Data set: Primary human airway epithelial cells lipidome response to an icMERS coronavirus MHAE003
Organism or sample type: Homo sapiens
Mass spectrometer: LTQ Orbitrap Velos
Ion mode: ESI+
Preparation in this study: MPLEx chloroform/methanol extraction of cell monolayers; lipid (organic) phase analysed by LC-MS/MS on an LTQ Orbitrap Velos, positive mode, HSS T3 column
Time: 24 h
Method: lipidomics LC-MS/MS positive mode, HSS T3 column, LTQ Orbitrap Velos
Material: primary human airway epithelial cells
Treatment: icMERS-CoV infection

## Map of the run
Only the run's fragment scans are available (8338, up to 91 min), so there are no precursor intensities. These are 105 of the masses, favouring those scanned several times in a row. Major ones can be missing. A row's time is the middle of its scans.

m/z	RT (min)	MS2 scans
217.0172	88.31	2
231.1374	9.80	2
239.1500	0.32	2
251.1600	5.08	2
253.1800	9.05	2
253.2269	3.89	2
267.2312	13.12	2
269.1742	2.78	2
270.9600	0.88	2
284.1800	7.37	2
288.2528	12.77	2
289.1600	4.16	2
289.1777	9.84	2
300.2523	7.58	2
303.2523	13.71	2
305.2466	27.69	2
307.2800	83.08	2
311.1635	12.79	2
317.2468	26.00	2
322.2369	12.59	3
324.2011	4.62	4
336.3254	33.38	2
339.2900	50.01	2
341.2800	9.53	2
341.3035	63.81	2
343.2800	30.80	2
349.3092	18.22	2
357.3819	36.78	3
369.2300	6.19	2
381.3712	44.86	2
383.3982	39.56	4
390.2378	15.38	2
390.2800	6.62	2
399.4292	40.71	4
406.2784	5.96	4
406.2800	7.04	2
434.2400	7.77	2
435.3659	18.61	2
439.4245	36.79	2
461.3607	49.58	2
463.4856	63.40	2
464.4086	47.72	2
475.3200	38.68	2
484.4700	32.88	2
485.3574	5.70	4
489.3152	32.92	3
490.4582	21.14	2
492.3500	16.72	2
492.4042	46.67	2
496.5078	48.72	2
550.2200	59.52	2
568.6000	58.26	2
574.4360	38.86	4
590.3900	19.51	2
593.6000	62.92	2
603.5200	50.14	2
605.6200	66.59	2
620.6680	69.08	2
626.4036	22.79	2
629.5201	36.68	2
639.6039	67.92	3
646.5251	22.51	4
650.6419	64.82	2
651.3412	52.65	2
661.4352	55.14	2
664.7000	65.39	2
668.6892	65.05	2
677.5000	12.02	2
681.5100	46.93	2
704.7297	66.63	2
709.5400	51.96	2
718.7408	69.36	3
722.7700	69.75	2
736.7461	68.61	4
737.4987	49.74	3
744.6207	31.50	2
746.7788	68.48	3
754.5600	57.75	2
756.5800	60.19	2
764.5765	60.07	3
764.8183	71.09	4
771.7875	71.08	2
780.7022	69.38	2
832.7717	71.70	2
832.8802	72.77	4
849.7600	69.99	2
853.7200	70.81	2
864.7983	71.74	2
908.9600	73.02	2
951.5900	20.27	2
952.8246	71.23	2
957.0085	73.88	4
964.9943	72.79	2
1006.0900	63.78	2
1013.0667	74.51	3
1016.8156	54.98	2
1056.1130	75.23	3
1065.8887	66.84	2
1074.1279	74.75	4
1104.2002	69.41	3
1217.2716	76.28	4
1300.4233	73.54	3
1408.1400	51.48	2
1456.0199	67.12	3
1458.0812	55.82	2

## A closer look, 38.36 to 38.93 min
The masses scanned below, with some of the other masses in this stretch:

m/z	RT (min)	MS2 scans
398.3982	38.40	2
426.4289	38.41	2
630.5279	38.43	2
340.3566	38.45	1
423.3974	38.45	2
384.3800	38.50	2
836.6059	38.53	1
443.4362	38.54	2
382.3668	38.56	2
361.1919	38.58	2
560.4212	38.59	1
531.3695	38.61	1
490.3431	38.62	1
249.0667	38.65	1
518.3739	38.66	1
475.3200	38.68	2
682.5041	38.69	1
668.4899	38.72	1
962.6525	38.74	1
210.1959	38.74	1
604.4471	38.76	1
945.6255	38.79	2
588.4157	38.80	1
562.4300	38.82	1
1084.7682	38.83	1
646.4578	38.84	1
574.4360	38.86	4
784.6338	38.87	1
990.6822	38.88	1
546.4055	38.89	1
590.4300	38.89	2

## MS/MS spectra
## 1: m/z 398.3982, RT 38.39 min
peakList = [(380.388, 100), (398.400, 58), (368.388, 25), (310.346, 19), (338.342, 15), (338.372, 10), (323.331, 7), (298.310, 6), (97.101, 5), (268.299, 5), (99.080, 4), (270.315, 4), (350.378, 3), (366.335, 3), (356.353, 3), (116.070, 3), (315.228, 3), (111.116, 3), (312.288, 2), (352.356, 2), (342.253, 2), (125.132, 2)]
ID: Ion C25H52NO2+, likely [M+H]+ of C25H51NO2; structure open. Estimated probability 0.94.
Peaks:
m/z 398.400 precursor
m/z 380.388 C25H50NO+
m/z 368.388 C24H50NO+
m/z 338.342 C22H44NO+
m/z 323.331 C22H43O+
m/z 310.346 C21H44N+
m/z 298.310 C19H40NO+
m/z 268.299 C18H38N+
m/z 99.080 C6H11O+
m/z 97.101 C7H13+

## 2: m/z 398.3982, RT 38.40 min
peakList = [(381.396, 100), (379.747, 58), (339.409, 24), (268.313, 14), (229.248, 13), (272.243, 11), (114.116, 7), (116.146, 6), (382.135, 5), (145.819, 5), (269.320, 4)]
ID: Best ion formula, uncertain: C25H52NO2+. Estimated probability 0.76.
Peaks:
m/z 269.320 C19H41+

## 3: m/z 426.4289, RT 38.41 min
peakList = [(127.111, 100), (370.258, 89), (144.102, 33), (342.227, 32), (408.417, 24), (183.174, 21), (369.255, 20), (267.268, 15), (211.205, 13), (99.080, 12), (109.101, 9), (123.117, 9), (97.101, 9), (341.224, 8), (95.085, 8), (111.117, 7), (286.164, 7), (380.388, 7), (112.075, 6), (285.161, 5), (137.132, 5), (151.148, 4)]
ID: Best ion formula, uncertain: C27H56NO2+. This spectrum alone may not be enough to confirm it. Estimated probability 0.56.
Peaks:
m/z 408.417 C27H54NO+
m/z 380.388 C25H50NO+
m/z 267.268 C18H35O+
m/z 211.205 C14H27O+
m/z 183.174 C12H23O+
m/z 151.148 C11H19+
m/z 144.102 C7H14NO2+
m/z 137.132 C10H17+
m/z 127.111 C8H15O+
m/z 123.117 C9H15+
m/z 112.075 C6H10NO+
m/z 111.117 C8H15+
m/z 109.101 C8H13+
m/z 99.080 C6H11O+
m/z 97.101 C7H13+
m/z 95.085 C7H11+

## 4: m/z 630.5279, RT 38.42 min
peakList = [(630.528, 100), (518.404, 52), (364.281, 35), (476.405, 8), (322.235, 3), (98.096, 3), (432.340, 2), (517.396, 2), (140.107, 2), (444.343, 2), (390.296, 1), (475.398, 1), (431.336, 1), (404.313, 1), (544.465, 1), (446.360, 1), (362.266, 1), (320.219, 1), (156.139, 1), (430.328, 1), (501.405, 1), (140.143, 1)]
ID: Reads as inorganic or metal-containing ion. This scan alone may not settle the call. Estimated probability 0.77.

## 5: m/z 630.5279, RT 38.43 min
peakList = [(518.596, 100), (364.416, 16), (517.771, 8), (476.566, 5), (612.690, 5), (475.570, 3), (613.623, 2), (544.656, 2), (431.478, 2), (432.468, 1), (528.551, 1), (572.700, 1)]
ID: Reads as inorganic or metal-containing ion. This scan alone may not settle the call. Estimated probability 0.78.

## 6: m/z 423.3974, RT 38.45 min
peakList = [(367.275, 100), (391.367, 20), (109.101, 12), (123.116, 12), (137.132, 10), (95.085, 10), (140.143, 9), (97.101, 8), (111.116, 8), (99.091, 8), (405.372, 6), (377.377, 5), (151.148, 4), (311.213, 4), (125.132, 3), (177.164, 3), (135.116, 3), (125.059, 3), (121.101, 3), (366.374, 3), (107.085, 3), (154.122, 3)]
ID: Low-mass fragments fit 140.143 C9H18N+, 137.132 C10H17+, 123.116 C9H15+, 111.116 C8H15+, 109.101 C8H13+, 99.091 C5H11N2+, 97.101 C7H13+, 95.085 C7H11+.

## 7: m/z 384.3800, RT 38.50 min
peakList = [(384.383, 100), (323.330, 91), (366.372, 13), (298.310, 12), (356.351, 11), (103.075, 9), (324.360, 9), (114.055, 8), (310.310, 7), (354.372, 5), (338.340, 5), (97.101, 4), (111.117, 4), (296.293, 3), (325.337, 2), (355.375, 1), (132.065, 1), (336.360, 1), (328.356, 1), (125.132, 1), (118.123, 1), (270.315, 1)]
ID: Best ion formula, uncertain: C24H50NO2+. Estimated probability 0.79.
Peaks:
m/z 384.383 precursor
m/z 366.372 C24H48NO+
m/z 356.351 C22H46NO2+
m/z 354.372 C23H48NO+
m/z 338.340 C22H44NO+
m/z 324.360 C22H46N+
m/z 323.330 C22H43O+
m/z 310.310 C20H40NO+
m/z 298.310 C19H40NO+
m/z 103.075 C5H11O2+
m/z 97.101 C7H13+

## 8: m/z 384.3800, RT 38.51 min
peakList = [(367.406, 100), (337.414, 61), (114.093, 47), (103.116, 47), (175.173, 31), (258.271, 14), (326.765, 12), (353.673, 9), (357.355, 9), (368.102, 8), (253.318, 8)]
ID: Best ion formula, uncertain: C24H50NO2+. This scan alone may not settle the call. Much of the strong signal is not assigned to this ion.

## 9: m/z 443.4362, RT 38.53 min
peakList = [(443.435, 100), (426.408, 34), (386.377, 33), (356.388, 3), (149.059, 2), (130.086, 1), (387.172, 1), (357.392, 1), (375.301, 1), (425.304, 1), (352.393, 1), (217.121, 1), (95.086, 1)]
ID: Losses from the precursor: NH3 to 426.408. Ranked ion formulas (unconfirmed): C30H55N2+, score 0.71. If right, neutral C30H54N2, [M+H]+. Assuming C30H55N2+: assigned product ions: 426.408 C30H52N+, 386.377 C27H48N+.

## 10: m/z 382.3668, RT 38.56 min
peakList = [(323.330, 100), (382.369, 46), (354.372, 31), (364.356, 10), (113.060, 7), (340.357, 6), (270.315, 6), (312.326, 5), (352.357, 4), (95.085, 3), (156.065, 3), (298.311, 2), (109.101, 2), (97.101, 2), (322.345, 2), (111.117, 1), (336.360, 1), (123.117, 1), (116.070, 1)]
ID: Ion C24H48NO2+, likely [M+H]+ of C24H47NO2; structure open. Estimated probability 0.94.
Peaks:
m/z 382.369 precursor
m/z 364.356 C24H46NO+
m/z 354.372 C23H48NO+
m/z 352.357 C23H46NO+
m/z 340.357 C22H46NO+
m/z 323.330 C22H43O+
m/z 312.326 C20H42NO+
m/z 270.315 C18H40N+
m/z 113.060 C6H9O2+

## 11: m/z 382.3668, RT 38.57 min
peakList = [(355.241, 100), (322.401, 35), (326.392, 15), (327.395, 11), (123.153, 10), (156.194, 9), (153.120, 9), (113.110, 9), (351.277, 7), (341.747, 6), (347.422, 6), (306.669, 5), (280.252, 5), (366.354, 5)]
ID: Ion formula C24H48NO2+; adduct and structure open. This scan alone may not settle the call. Much of the strong signal is not assigned to this ion.

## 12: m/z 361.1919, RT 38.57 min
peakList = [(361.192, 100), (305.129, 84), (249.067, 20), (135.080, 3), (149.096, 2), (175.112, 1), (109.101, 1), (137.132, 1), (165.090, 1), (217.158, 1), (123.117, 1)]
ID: Ion C21H30O3P+, likely [M+H]+ of C21H29O3P; structure open. Estimated probability 0.70. Class: Benzene and substituted derivatives.
Ranked candidates for C21H29O3P [M+H]+:
CC(C)(C)c1ccc(OP(C)(=O)Oc2ccc(C(C)(C)C)cc2)cc1: 20%
CC(C)(C)c1ccccc1OP(C)(=O)Oc1ccccc1C(C)(C)C (in silico): 4%
something else: 76%
Peaks:
m/z 361.192 precursor
m/z 305.129 C17H22O3P+
m/z 249.067 C13H14O3P+

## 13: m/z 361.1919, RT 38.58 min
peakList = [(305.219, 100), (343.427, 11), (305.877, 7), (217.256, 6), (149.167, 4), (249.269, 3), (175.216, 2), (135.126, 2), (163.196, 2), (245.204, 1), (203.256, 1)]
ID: Best ion formula, uncertain: C21H30O3P+. This scan alone may not settle the call. Much of the strong signal is not assigned to this ion.

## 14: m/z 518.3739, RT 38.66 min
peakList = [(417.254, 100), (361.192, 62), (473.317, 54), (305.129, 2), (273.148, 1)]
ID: Losses from the precursor: C2H7N to 473.317. Ranked ion formulas (unconfirmed): C31H53NO3P+, score 0.12.

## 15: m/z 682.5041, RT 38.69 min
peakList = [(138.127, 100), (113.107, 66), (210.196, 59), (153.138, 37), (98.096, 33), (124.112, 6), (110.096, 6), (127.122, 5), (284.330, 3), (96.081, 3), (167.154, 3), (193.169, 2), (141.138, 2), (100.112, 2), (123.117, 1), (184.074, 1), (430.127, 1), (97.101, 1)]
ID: Low-mass fragments fit 153.138 C9H17N2+, 138.127 C9H16N+, 124.112 C8H14N+, 113.107 C6H13N2+, 110.096 C7H12N+, 98.096 C6H12N+.

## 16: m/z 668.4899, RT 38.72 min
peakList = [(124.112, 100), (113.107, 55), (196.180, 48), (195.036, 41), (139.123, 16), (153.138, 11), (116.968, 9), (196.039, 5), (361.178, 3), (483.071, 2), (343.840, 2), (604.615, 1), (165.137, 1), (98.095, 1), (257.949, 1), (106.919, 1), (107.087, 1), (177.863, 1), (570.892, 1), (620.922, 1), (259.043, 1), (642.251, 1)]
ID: Low-mass fragments fit 153.138 C9H17N2+, 139.123 C8H15N2+, 124.112 C8H14N+, 113.107 C6H13N2+.

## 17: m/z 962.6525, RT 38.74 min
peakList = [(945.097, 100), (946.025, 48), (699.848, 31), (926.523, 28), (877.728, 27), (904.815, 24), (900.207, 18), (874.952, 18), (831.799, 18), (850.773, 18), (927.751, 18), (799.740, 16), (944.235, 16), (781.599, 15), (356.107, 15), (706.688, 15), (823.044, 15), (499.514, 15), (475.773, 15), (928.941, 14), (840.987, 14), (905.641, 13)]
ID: Best ion formula, uncertain: C58H94NO6P2+. Another ion of the same compound would help confirm this. Much of the strong signal is not assigned to this ion.

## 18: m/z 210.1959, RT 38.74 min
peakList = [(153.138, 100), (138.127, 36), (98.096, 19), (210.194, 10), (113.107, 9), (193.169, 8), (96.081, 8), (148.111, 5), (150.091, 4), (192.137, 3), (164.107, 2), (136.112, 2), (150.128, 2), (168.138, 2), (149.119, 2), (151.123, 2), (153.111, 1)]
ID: Ion formula C12H24N3+; adduct and structure open. Estimated probability 0.99.
Peaks:
m/z 210.194 precursor
m/z 193.169 C12H21N2+
m/z 153.138 C9H17N2+
m/z 138.127 C9H16N+
m/z 113.107 C6H13N2+
m/z 98.096 C6H12N+
m/z 96.081 C6H10N+

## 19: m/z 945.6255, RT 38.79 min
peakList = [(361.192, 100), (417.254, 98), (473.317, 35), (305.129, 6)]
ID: Best ion formula, uncertain: C58H91O6P2+. Estimated probability 0.65. Class: Benzene and substituted derivatives.
Ranked candidates for C29H45O3P [2M+H]+:
bis(2,4-ditert-butylphenyl) methyl phosphite, COP(Oc1ccc(C(C)(C)C)cc1C(C)(C)C)Oc1ccc(C(C)(C)C)cc1C(C)(C)C: 29%
CC(C)(C)c1ccc(OP(C)(=O)Oc2ccc(C(C)(C)C)cc2C(C)(C)C)c(C(C)(C)C)c1: 11%
something else: 60%

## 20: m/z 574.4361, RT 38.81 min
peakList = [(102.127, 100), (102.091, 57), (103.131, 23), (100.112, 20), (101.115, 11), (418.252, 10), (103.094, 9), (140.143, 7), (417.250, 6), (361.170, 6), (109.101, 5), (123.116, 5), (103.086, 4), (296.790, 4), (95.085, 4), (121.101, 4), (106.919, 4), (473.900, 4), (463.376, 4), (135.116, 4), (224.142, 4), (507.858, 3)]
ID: Low-mass fragments fit 140.143 C9H18N+, 102.127 C6H16N+, 100.112 C6H14N+.

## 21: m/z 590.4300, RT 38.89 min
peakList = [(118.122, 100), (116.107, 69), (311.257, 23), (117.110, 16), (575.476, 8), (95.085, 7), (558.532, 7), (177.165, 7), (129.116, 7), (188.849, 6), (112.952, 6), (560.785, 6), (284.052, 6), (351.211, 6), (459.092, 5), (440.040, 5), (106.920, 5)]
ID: Low-mass fragments fit 118.122 C6H16NO+, 95.085 C7H11+.

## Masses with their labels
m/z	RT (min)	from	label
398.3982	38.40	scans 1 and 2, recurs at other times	probably C25H51NO2 [M+H]+ (perhaps background, or a peak's tail)
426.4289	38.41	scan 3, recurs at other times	tentatively C27H56NO2+ (perhaps background, or a peak's tail)
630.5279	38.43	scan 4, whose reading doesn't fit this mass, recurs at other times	not assigned (perhaps background, or a peak's tail)
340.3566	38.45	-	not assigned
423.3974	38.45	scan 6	not assigned
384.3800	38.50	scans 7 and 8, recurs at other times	tentatively C24H50NO2+ (perhaps background, or a peak's tail)
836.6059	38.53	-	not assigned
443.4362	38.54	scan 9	not assigned
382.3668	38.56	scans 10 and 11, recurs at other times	probably C24H47NO2 [M+H]+ (perhaps background, or a peak's tail)
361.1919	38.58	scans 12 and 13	probably C21H29O3P [M+H]+
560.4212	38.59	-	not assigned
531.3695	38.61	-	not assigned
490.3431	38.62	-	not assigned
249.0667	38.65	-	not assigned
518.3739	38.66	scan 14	not assigned
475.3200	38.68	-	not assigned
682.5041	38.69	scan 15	not assigned
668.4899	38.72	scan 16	not assigned
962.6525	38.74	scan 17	tentatively C58H94NO6P2+ (the spectrum may be mixed)
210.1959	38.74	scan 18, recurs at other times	C12H24N3+ (perhaps background, or a peak's tail)
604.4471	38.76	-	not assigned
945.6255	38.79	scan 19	tentatively C58H91O6P2+
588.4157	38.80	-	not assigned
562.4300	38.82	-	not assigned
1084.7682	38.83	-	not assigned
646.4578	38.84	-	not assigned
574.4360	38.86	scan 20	not assigned
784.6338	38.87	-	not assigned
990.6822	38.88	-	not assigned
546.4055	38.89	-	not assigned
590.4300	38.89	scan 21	not assigned